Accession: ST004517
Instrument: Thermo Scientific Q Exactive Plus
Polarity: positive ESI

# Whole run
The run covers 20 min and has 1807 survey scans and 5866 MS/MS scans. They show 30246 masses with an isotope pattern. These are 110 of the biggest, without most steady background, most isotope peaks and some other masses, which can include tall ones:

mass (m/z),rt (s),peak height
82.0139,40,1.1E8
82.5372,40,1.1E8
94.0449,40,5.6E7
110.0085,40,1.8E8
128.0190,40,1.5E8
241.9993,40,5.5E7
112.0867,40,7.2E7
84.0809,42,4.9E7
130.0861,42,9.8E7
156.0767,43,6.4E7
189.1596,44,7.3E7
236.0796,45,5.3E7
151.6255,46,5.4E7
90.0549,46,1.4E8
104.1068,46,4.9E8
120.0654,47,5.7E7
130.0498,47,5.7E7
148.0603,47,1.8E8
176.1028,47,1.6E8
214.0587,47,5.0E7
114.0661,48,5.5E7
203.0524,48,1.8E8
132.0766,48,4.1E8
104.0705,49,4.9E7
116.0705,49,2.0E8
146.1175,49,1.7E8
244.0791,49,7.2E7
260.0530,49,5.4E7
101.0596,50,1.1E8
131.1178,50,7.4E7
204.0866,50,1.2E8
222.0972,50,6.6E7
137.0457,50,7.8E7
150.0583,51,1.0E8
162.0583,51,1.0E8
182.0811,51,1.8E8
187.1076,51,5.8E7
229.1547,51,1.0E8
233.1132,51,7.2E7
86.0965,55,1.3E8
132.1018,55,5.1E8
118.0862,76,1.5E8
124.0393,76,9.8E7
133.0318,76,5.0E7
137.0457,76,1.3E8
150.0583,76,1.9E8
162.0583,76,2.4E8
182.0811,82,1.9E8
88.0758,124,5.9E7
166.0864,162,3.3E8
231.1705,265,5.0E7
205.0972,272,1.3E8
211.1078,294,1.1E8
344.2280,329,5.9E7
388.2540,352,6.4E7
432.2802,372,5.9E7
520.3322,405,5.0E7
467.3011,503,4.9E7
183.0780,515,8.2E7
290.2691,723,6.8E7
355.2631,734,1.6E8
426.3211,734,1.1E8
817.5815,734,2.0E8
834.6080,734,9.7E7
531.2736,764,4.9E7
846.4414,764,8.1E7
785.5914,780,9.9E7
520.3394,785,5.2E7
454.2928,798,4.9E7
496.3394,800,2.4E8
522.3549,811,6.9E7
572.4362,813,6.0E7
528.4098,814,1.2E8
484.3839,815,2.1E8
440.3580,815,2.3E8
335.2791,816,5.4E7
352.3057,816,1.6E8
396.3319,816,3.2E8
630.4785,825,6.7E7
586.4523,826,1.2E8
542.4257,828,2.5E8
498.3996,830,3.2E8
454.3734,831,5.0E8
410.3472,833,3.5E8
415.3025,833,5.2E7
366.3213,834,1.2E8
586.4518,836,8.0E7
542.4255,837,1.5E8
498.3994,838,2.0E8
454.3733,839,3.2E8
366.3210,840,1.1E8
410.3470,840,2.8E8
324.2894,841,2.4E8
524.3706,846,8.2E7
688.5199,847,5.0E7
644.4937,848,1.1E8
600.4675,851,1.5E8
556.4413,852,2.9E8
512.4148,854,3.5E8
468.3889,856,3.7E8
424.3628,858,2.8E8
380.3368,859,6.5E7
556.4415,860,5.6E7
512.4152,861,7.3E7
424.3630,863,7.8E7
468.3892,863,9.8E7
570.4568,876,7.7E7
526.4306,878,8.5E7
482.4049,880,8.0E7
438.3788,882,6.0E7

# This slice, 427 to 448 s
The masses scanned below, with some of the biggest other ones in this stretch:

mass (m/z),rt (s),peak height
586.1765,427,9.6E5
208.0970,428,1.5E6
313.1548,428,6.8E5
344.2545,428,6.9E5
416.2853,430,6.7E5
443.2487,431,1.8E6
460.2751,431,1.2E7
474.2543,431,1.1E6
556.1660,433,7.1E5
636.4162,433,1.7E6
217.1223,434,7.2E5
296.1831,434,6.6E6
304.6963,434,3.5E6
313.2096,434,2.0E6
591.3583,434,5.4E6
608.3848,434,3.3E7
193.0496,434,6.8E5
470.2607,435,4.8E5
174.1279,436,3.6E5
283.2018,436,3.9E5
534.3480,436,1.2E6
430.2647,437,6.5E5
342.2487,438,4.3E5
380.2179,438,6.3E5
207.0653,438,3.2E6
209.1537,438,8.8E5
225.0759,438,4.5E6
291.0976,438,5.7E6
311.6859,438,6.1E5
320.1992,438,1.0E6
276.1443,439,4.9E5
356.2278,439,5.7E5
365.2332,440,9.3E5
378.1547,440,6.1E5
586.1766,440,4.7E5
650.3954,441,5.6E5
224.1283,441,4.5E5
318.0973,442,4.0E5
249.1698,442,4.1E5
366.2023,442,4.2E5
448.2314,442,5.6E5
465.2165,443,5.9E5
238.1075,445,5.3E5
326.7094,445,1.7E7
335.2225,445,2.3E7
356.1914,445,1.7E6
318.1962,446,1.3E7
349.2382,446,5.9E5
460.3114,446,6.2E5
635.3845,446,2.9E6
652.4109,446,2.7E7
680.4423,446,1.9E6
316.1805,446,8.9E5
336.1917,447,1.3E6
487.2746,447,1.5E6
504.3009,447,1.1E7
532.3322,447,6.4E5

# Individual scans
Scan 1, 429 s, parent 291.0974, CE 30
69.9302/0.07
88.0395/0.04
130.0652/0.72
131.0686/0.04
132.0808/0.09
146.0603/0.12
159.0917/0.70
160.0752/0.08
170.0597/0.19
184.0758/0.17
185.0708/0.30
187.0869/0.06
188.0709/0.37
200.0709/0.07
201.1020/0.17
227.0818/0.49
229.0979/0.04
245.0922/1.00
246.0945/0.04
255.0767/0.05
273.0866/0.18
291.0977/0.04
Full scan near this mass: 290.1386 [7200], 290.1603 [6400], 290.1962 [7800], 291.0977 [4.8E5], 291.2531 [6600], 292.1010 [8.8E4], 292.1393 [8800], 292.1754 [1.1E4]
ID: [M+H]+ of C14H14N2O5; best candidate, uncertain: Malonyltryptophan, O=C(O)CC(=O)NC(Cc1c[nH]c2ccccc12)C(=O)O. Confidence 0.68. Likely class: Carboxylic acids and derivatives.
Peaks:
291.0977: C14H15N2O5+ (precursor)
273.0866: C14H13N2O4+ (H2O lost)
255.0767: C14H11N2O3+ (2 H2O lost)
245.0922: C13H13N2O3+ (CH2O2 lost)
227.0818: C13H11N2O2+ (CH2O2 + H2O lost)
201.1020: C12H13N2O+ (C2H2O4 lost)
200.0709: C12H10NO2+ (C2H5NO3 lost)
188.0709: C11H10NO2+
187.0869: C11H11N2O+
185.0708: C11H9N2O+
184.0758: C12H10NO+
170.0597: C11H8NO+
160.0752: C10H10NO+
159.0917: C10H11N2+
146.0603: C9H8NO+
132.0808: C9H10N+
130.0652: C9H8N+
88.0395: C3H6NO2+
Candidates for C14H14N2O5 [M+H]+, with the chance of each:
Malonyltryptophan, O=C(O)CC(=O)NC(Cc1c[nH]c2ccccc12)C(=O)O (68%)
other (32%)

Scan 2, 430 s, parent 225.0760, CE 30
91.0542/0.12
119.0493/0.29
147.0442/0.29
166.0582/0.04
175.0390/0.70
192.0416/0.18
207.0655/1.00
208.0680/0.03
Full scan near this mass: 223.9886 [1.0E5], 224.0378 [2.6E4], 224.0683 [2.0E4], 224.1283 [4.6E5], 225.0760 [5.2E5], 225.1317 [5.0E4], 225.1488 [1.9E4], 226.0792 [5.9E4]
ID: [M+H]+, C11H12O5, COc1cc(C=CC(=O)O)cc(OC)c1O, Sinapic acid [level 2].
Peaks:
207.0655: C11H11O4+ (H2O lost)
192.0416: C10H8O4+•
175.0390: C10H7O3+
147.0442: C9H7O2+ coumaroyl acylium
119.0493: C8H7O+
91.0542: C7H7+ benzyl/tropylium

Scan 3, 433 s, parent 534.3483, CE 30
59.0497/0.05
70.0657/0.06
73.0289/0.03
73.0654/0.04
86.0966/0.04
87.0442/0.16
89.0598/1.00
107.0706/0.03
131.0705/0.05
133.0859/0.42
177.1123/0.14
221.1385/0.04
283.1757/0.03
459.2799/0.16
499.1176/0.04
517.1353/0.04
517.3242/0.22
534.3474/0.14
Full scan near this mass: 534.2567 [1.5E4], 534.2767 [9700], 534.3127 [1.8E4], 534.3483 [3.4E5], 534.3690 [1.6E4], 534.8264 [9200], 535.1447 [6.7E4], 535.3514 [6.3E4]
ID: C23H52NO12+; most likely C23H48O12 as [M+NH4]+. No structure assigned. Confidence 0.96. Likely class: Organooxygen compounds.
Peaks:
534.3474: C23H52NO12+ (precursor)
459.2799: C20H43O11+ (C3H9NO lost)
177.1123: C8H17O4+
131.0705: C6H11O3+
89.0598: C4H9O2+
87.0442: C4H7O2+
59.0497: C3H7O+

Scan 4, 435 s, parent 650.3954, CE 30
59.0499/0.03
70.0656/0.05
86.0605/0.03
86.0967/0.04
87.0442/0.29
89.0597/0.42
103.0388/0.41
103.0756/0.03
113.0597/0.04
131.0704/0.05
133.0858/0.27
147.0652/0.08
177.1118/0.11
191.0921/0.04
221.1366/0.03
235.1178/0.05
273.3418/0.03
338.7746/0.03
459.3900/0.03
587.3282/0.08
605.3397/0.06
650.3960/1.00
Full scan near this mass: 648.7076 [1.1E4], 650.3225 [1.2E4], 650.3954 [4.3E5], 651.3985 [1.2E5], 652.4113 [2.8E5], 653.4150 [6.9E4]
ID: C28H60NO15+; most likely C28H56O15 as [M+NH4]+. No structure assigned. Confidence 0.96. Likely class: Carboxylic acids and derivatives.
Peaks:
650.3960: C28H60NO15+ (precursor)
605.3397: C26H53O15+ (C2H7N lost)
587.3282: C26H51O14+
235.1178: C10H19O6+
191.0921: C8H15O5+
177.1118: C8H17O4+
147.0652: C6H11O4+
131.0704: C6H11O3+
113.0597: C6H9O2+
103.0756: C5H11O2+
103.0388: C4H7O3+
89.0597: C4H9O2+
87.0442: C4H7O2+
59.0499: C3H7O+
Candidates for C28H56O15 [M+NH4]+, with the chance of each:
CCOC(=O)COCCOCCOCCOCCOCCOCCOCCOCCOCCOCCOCCOCCO (in silico) (6%)
COC(=O)CCOCCOCCOCCOCCOCCOCCOCCOCCOCCOCCOCCOCCO (4%)
other (90%)

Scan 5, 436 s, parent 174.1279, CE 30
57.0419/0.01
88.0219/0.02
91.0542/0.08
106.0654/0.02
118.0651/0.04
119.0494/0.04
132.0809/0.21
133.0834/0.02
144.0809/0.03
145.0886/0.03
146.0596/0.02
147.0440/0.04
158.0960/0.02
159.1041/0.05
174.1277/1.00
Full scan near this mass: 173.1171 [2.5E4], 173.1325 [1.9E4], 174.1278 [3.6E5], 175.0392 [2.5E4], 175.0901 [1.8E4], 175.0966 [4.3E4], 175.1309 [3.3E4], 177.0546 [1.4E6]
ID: [M+H]+ of C12H15N; best candidate, uncertain: 2,2,4-Trimethyl-1,2-dihydroquinoline, CC1=CC(C)(C)Nc2ccccc21. Confidence 0.55.
Peaks:
174.1277: C12H16N+ (precursor)
159.1041: C11H13N+•
158.0960: C11H12N+ (CH4 lost)
145.0886: C10H11N+•
144.0809: C10H10N+ (C2H6 lost)
132.0809: C9H10N+ (C3H6 lost)
118.0651: C8H8N+ (C4H8 lost)
106.0654: C7H8N+ (C5H8 lost)
91.0542: C7H7+ (C5H9N lost)
Candidates for C12H15N [M+H]+, with the chance of each:
2,2,4-Trimethyl-1,2-dihydroquinoline, CC1=CC(C)(C)Nc2ccccc21 (55%)
other (45%)

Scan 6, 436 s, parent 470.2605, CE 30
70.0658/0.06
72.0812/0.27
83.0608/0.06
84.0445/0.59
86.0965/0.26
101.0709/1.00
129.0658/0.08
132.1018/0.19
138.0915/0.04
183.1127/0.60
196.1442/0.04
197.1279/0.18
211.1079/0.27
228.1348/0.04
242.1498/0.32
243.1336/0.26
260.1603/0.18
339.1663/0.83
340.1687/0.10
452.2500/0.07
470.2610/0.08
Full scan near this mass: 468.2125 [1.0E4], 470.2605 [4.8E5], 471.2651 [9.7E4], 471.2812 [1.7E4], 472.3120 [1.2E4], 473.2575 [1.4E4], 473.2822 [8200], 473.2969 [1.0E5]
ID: C21H36N5O7+; most likely C21H35N5O7 as [M+H]+. No structure assigned. Confidence 0.96.
Peaks:
470.2610: C21H36N5O7+ (precursor)
452.2500: C21H34N5O6+ (H2O lost)
339.1663: C15H23N4O5+
260.1603: C11H22N3O4+
243.1336: C11H19N2O4+
242.1498: C11H20N3O3+
228.1348: C10H18N3O3+
211.1079: C10H15N2O3+
197.1279: C10H17N2O2+
196.1442: C10H18N3O+
183.1127: C9H15N2O2+
132.1018: C6H14NO2+
129.0658: C5H9N2O2+
101.0709: C4H9N2O+
86.0965: C5H12N+
84.0445: C4H6NO+
83.0608: C4H7N2+
72.0812: C4H10N+
70.0658: C4H8N+

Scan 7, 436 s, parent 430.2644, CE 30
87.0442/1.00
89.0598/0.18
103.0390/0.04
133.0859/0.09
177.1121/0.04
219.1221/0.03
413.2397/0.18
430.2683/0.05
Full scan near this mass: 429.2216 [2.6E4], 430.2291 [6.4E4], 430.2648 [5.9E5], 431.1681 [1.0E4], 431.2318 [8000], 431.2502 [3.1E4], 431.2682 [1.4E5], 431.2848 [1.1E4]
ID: C18H40NO10+; most likely C18H36O10 as [M+NH4]+. No structure assigned. Confidence 1.00.
Peaks:
430.2683: C18H40NO10+ (precursor)
413.2397: C18H37O10+ (NH3 lost)
103.0390: C4H7O3+
89.0598: C4H9O2+
87.0442: C4H7O2+
Candidates for C18H36O10 [M+NH4]+, with the chance of each:
CC(=O)OCCOCCOCCOCCOCCOCCOCCOCCO (in silico) (19%)
OCCOCCOCCOC=COCCOCCOCCOCCOCCO (4%)
other (77%)

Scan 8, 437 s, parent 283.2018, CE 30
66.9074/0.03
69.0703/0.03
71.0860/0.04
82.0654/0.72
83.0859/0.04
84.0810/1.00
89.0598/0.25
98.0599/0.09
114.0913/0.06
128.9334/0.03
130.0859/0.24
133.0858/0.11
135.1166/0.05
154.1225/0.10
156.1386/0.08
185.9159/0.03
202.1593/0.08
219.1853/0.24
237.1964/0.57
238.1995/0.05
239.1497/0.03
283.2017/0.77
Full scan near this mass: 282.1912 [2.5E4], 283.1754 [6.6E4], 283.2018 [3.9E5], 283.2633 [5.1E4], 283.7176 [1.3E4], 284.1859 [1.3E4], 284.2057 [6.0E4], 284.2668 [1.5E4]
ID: Composition C15H27N2O3+; not identified further. Confidence 0.96. Likely class: Carboxylic acids and derivatives.
Peaks:
283.2017: C15H27N2O3+ (precursor)
237.1964: C14H25N2O+ (CH2O2 lost)
219.1853: C14H23N2+ (CH2O2 + H2O lost)
202.1593: C14H20N+
156.1386: C9H18NO+
154.1225: C9H16NO+
135.1166: C10H15+
130.0859: C6H12NO2+
114.0913: C6H12NO+
98.0599: C5H8NO+
84.0810: C5H10N+
82.0654: C5H8N+

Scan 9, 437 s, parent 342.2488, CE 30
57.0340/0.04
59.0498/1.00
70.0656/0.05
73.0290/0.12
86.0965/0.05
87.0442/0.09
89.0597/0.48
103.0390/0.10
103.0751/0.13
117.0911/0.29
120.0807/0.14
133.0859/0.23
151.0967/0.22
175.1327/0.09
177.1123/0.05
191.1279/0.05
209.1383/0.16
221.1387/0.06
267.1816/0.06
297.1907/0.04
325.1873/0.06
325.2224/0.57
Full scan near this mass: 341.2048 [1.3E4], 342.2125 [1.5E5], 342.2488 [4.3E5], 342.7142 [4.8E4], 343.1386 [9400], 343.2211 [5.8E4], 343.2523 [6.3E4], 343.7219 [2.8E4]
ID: C15H36NO7+; most likely C15H32O7 as [M+NH4]+. No structure assigned. Confidence 0.95.
Peaks:
325.2224: C15H33O7+ (NH3 lost)
297.1907: C13H29O7+ (C2H7N lost)
209.1383: C9H21O5+
177.1123: C8H17O4+
175.1327: C9H19O3+
151.0967: C6H15O4+
117.0911: C6H13O2+
103.0751: C5H11O2+
103.0390: C4H7O3+
89.0597: C4H9O2+
87.0442: C4H7O2+
73.0290: C3H5O2+
59.0498: C3H7O+
57.0340: C3H5O+
Candidates for C15H32O7 [M+NH4]+, with the chance of each:
OCCCOCCCOCCCOCCOCCOCCO (in silico) (13%)
CC(CO)OCC(C)OCC(C)OCCOCCOCCO (in silico) (3%)
other (84%)

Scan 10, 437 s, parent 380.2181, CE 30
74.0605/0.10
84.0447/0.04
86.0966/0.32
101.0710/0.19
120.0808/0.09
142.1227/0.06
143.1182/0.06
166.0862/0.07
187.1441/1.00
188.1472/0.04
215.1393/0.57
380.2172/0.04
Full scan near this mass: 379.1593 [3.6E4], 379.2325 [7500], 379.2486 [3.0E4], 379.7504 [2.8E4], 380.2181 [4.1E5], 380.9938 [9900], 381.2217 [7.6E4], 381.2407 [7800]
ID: C19H30N3O5+; most likely C19H29N3O5 as [M+H]+. No structure assigned. Confidence 1.00.
Peaks:
380.2172: C19H30N3O5+ (precursor)
215.1393: C10H19N2O3+
187.1441: C9H19N2O2+
166.0862: C9H12NO2+
143.1182: C7H15N2O+
142.1227: C8H16NO+
120.0808: C8H10N+
101.0710: C4H9N2O+
86.0966: C5H12N+
74.0605: C3H8NO+
Candidates for C19H29N3O5 [M+H]+, with the chance of each:
Thr-Ile-Phe, CCC(C)C(NC(=O)C(N)C(C)O)C(=O)NC(Cc1ccccc1)C(=O)O (44%)
Thr-Leu-Phe, CC(C)CC(NC(=O)C(N)C(C)O)C(=O)NC(Cc1ccccc1)C(=O)O (7%)
other (49%)

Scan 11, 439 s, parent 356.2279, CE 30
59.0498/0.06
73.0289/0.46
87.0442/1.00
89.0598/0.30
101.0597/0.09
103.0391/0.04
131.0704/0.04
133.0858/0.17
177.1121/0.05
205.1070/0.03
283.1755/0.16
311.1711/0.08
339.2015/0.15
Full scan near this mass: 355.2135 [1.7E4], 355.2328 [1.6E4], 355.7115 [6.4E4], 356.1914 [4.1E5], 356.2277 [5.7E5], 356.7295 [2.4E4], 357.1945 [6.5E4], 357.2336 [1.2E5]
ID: C15H34NO8+; most likely C15H30O8 as [M+NH4]+. No structure assigned. This scan alone may not settle the call. Confidence 0.90.
Peaks:
339.2015: C15H31O8+ (NH3 lost)
311.1711: C13H27O8+ (C2H7N lost)
283.1755: C12H27O7+ (C3H7NO lost)
177.1121: C8H17O4+
103.0391: C4H7O3+
101.0597: C5H9O2+
89.0598: C4H9O2+
87.0442: C4H7O2+
73.0289: C3H5O2+
59.0498: C3H7O+

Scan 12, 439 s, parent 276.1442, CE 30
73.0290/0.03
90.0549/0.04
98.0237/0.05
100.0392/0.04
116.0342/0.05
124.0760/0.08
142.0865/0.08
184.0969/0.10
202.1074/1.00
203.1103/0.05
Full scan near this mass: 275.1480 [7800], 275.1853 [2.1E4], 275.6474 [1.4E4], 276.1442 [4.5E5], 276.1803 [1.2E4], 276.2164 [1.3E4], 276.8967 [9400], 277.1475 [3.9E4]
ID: C12H22NO6+; most likely C12H21NO6 as [M+H]+. No structure assigned. Confidence 0.95.
Peaks:
202.1074: C9H16NO4+ (C3H6O2 lost)
184.0969: C9H14NO3+ (C3H8O3 lost)
142.0865: C7H12NO2+
124.0760: C7H10NO+
116.0342: C4H6NO3+
100.0392: C4H6NO2+
98.0237: C4H4NO2+
Candidates for C12H21NO6 [M+H]+, with the chance of each:
CCC(=O)OCC(C)(C)C(O)C(=O)NCCC(=O)O (in silico) (20%)
CCC(=O)OC(=O)CCNC(=O)C(O)C(C)(C)CO (5%)
other (75%)

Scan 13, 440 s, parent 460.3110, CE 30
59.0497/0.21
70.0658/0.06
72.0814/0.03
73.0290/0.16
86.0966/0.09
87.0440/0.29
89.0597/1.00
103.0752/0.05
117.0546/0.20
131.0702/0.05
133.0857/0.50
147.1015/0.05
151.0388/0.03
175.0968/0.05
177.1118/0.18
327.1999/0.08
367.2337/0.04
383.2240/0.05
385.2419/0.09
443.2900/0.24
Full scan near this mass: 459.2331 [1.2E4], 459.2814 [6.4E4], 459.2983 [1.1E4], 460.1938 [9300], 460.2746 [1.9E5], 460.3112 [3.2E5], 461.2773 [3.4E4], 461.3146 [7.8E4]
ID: C20H46NO10+; most likely C20H42O10 as [M+NH4]+. No structure assigned. Confidence 0.92. Likely class: Organooxygen compounds.
Peaks:
177.1118: C8H17O4+
175.0968: C8H15O4+
147.1015: C7H15O3+
131.0702: C6H11O3+
117.0546: C5H9O3+
103.0752: C5H11O2+
89.0597: C4H9O2+
87.0440: C4H7O2+
73.0290: C3H5O2+
59.0497: C3H7O+

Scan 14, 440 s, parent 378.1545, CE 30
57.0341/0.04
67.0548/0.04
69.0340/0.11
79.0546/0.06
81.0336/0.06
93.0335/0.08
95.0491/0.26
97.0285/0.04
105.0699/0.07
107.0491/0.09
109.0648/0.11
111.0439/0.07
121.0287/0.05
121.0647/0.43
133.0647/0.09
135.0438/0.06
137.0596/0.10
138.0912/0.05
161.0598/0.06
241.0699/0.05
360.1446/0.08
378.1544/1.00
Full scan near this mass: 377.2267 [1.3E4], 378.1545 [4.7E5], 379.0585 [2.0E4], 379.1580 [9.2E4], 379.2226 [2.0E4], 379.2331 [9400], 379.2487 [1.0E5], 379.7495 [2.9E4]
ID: Ion formula probably C19H24NO7+. Confidence 0.85.
Peaks:
378.1544: C19H24NO7+ (precursor)
360.1446: C19H22NO6+ (H2O lost)
241.0699: C11H13O6+
161.0598: C10H9O2+
138.0912: C8H12NO+
137.0596: C8H9O2+
135.0438: C8H7O2+
133.0647: C9H9O+
121.0647: C8H9O+
121.0287: C7H5O2+
111.0439: C6H7O2+
109.0648: C7H9O+
107.0491: C7H7O+
105.0699: C8H9+
97.0285: C5H5O2+
95.0491: C6H7O+
93.0335: C6H5O+
81.0336: C5H5O+
79.0546: C6H7+
69.0340: C4H5O+
67.0548: C5H7+
57.0341: C3H5O+

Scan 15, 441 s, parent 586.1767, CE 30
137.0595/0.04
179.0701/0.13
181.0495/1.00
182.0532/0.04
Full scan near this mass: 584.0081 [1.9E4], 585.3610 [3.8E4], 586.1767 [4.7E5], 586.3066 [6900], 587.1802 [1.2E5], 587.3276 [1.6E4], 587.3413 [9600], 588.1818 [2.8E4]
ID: C25H32NO15+; most likely C25H28O15 as [M+NH4]+. No structure assigned. Confidence 0.92.
Peaks:
181.0495: C9H9O4+
179.0701: C10H11O3+

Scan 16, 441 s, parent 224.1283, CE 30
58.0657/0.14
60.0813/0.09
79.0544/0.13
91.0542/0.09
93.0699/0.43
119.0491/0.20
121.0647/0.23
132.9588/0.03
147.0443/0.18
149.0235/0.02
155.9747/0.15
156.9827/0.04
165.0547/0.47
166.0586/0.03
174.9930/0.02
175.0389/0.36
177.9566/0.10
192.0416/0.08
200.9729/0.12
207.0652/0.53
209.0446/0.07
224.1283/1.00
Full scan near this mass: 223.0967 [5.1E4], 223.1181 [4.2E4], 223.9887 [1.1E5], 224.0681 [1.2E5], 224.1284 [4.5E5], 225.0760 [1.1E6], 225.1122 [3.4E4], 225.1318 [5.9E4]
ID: Ion formula probably C12H18NO3+. Confidence 0.55.
Peaks:
224.1283: C12H18NO3+ (precursor)
165.0547: C9H9O3+ (C3H9N lost)
147.0443: C9H7O2+
121.0647: C8H9O+
119.0491: C8H7O+
93.0699: C7H9+
91.0542: C7H7+
79.0544: C6H7+

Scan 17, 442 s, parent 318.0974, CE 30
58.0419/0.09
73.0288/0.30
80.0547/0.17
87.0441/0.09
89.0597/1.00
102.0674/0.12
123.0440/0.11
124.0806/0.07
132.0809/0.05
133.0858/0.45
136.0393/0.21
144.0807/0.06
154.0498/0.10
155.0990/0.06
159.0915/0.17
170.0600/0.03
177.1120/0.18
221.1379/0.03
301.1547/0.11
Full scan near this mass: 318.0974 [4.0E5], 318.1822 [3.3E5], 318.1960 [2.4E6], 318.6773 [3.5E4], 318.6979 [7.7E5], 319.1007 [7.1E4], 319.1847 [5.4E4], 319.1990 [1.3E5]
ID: Ion formula probably C16H16NO6+. Confidence 0.83. The spectrum may be mixed.
Peaks:
154.0498: C7H8NO3+
144.0807: C10H10N+
136.0393: C7H6NO2+
132.0809: C9H10N+
123.0440: C7H7O2+
89.0597: C4H9O2+
87.0441: C4H7O2+
73.0288: C3H5O2+

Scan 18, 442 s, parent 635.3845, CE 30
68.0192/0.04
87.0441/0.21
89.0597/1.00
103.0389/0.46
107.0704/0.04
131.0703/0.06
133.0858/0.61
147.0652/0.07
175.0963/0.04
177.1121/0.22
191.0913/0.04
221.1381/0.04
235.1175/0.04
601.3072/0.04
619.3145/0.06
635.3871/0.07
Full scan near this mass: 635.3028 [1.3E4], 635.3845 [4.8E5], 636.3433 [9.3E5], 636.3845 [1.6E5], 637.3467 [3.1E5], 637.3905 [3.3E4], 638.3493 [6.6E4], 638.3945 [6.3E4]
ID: [M+H]+ of C28H58O15, probably HO-PEG14-OH, OCCOCCOCCOCCOCCOCCOCCOCCOCCOCCOCCOCCOCCOCCO. Confidence 0.80. Likely class: Organooxygen compounds.
Peaks:
635.3871: C28H59O15+ (precursor)
235.1175: C10H19O6+
221.1381: C10H21O5+
177.1121: C8H17O4+
147.0652: C6H11O4+
131.0703: C6H11O3+
107.0704: C4H11O3+
103.0389: C4H7O3+
89.0597: C4H9O2+
87.0441: C4H7O2+
Candidates for C28H58O15 [M+H]+, with the chance of each:
HO-PEG14-OH, OCCOCCOCCOCCOCCOCCOCCOCCOCCOCCOCCOCCOCCOCCO (80%)
other (20%)

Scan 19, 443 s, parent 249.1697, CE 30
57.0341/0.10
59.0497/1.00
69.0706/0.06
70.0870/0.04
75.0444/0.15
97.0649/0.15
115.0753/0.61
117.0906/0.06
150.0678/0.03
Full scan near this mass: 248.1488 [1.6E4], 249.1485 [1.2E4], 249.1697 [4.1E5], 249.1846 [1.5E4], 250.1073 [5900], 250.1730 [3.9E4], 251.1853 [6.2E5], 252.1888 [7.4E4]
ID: C12H25O5+; most likely C12H24O5 as [M+H]+. No structure assigned. Confidence 0.98.
Peaks:
117.0906: C6H13O2+
115.0753: C6H11O2+
97.0649: C6H9O+
75.0444: C3H7O2+
69.0706: C5H9+
59.0497: C3H7O+
57.0341: C3H5O+

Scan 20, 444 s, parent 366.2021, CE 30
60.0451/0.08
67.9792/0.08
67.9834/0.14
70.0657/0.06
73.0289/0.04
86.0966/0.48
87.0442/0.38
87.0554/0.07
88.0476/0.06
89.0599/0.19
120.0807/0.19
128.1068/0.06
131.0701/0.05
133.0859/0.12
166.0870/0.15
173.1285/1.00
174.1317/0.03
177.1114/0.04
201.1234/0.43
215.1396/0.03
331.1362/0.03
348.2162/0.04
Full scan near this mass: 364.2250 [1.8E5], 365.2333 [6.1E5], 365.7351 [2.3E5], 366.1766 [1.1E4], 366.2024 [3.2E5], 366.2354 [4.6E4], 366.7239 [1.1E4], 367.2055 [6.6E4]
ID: [M+H]+ of C18H27N3O5; a weak lead is Ser-Leu-Phe, CC(C)CC(NC(=O)C(N)CO)C(=O)NC(Cc1ccccc1)C(=O)O or something close to it. Confidence 0.52. Likely class: Polypeptides.
Peaks:
201.1234: C9H17N2O3+
173.1285: C8H17N2O2+
166.0870: C9H12NO2+
131.0701: C6H11O3+
128.1068: C7H14NO+
120.0807: C8H10N+
87.0554: C3H7N2O+
87.0442: C4H7O2+
86.0966: C5H12N+
70.0657: C4H8N+
60.0451: C2H6NO+
Candidates for C18H27N3O5 [M+H]+, with the chance of each:
Ser-Leu-Phe, CC(C)CC(NC(=O)C(N)CO)C(=O)NC(Cc1ccccc1)C(=O)O (26%)
Ser-Ile-Phe, CCC(C)C(NC(=O)C(N)CO)C(=O)NC(Cc1ccccc1)C(=O)O (7%)
other (67%)

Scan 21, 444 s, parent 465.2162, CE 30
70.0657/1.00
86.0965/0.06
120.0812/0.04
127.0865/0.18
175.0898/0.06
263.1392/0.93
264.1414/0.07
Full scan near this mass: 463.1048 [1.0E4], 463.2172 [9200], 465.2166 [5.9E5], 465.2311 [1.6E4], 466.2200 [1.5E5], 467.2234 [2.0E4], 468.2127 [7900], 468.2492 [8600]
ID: C22H33N4O5S+; most likely C22H32N4O5S as [M+H]+. No structure assigned. Confidence 1.00.
Peaks:
263.1392: C14H19N2O3+
175.0898: C7H15N2OS+
127.0865: C6H11N2O+
120.0812: C8H10N+
86.0965: C5H12N+
70.0657: C4H8N+
Candidates for C22H32N4O5S [M+H]+, with the chance of each:
CSCCC(NC(=O)C(C)N)C(=O)N1CCCC1C(=O)NC(Cc1ccccc1)C(=O)O (in silico) (21%)
other (79%)

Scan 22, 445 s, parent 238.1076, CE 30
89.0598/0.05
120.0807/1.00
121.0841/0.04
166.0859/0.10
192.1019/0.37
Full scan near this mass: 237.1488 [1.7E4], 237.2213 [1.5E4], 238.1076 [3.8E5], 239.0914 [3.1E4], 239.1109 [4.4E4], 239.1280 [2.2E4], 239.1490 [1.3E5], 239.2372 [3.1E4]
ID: [M+H]+ of C12H15NO4; best candidate, uncertain: N-lactoyl-phenylalanine, CC(O)C(=O)NC(Cc1ccccc1)C(=O)O. Confidence 0.59.
Peaks:
192.1019: C11H14NO2+ (CH2O2 lost)
166.0859: C9H12NO2+ (C3H4O2 lost)
120.0807: C8H10N+
89.0598: C4H9O2+
Candidates for C12H15NO4 [M+H]+, with the chance of each:
N-lactoyl-phenylalanine, CC(O)C(=O)NC(Cc1ccccc1)C(=O)O (59%)
3-hydroxypropionyl phenylalanine, O=C(CCO)NC(Cc1ccccc1)C(=O)O (7%)
other (34%)

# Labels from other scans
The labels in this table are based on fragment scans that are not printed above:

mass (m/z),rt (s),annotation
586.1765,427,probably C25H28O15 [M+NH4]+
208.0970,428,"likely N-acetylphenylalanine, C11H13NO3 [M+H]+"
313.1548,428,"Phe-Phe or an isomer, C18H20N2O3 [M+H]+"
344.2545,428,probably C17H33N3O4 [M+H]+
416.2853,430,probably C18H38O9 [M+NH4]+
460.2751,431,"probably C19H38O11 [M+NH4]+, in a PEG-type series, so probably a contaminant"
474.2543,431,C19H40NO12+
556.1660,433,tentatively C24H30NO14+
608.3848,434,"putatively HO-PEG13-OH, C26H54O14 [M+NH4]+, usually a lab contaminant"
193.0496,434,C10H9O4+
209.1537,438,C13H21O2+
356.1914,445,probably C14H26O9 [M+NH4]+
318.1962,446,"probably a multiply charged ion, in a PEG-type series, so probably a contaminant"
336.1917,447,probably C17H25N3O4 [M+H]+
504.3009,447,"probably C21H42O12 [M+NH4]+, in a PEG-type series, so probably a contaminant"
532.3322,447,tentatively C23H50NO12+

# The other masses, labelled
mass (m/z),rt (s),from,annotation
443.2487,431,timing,"probably [M+H]+ of the molecule that gives 460.2751 (C19H38O11), in a PEG-type series, so probably a contaminant"
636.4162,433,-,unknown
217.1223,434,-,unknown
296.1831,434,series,"probably an ethoxylated polymer, one of a series with steps of C2H4O"
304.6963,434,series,"probably an ethoxylated polymer, one of a series with steps of C2H4O"
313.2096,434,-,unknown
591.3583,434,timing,"probably [M+H]+ of the molecule that gives 608.3848 (putatively HO-PEG13-OH), usually a lab contaminant"
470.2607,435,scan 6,probably C21H35N5O7 [M+H]+
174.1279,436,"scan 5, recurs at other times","tentatively 2,2,4-Trimethyl-1,2-dihydroquinoline, C12H15N [M+H]+, usually a lab contaminant (perhaps background, or a peak's tail)"
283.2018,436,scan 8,C15H27N2O3+
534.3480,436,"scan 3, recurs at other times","probably C23H48O12 [M+NH4]+ (perhaps background, or a peak's tail)"
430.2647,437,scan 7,probably C18H36O10 [M+NH4]+
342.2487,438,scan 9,probably C15H32O7 [M+NH4]+
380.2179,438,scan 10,probably C19H29N3O5 [M+H]+
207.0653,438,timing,probably [M+H-H2O]+ of the molecule that gives 225.0759 (putatively Sinapic acid)
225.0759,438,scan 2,"putatively Sinapic acid, C11H12O5 [M+H]+"
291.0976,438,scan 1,"tentatively Malonyltryptophan, C14H14N2O5 [M+H]+"
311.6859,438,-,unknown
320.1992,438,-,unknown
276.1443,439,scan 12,probably C12H21NO6 [M+H]+
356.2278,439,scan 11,probably C15H30O8 [M+NH4]+
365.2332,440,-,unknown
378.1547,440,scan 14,tentatively C19H24NO7+
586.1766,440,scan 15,probably C25H28O15 [M+NH4]+
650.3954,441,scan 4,probably C28H56O15 [M+NH4]+
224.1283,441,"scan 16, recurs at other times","tentatively C12H18NO3+ (perhaps background, or a peak's tail)"
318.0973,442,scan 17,tentatively C16H16NO6+ (the spectrum may be mixed)
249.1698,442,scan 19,probably C12H24O5 [M+H]+
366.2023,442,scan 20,"tentatively Ser-Leu-Phe or an isomer, C18H27N3O5 [M+H]+"
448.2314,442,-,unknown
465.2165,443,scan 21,probably C22H32N4O5S [M+H]+
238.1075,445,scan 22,"tentatively N-lactoyl-phenylalanine, C12H15NO4 [M+H]+"
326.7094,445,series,"probably an ethoxylated polymer, one of a series with steps of C2H4O"
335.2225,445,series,"probably an ethoxylated polymer, one of a series with steps of C2H4O"
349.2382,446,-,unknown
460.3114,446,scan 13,probably C20H42O10 [M+NH4]+
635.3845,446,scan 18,"likely HO-PEG14-OH, C28H58O15 [M+H]+, usually a lab contaminant"
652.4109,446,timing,"probably [M+NH4]+ of the molecule that gives 635.3845 (likely HO-PEG14-OH), usually a lab contaminant"
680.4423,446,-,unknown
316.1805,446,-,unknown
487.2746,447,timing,"probably [M+H]+ of the molecule that gives 504.3009 (C21H42O12), in a PEG-type series, so probably a contaminant"

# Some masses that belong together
- At 431 s, 2 masses probably come from one molecule, C19H38O11, in a PEG-type series, so probably a contaminant: 460.2751 [M+NH4]+ and 443.2487 [M+H]+.
- At 434 s, 2 masses probably come from one molecule, putatively HO-PEG13-OH (C26H54O14), usually a lab contaminant: 608.3848 [M+NH4]+ and 591.3583 [M+H]+.
- At 438 s, 2 masses probably come from one molecule, putatively Sinapic acid (C11H12O5): 225.0759 [M+H]+ and 207.0653 [M+H-H2O]+.
- At 446 s, 2 masses probably come from one molecule, likely HO-PEG14-OH (C28H58O15), usually a lab contaminant: 635.3845 [M+H]+ and 652.4109 [M+NH4]+.
- At 447 s, 2 masses probably come from one molecule, C21H42O12, in a PEG-type series, so probably a contaminant: 504.3009 [M+NH4]+ and 487.2746 [M+H]+.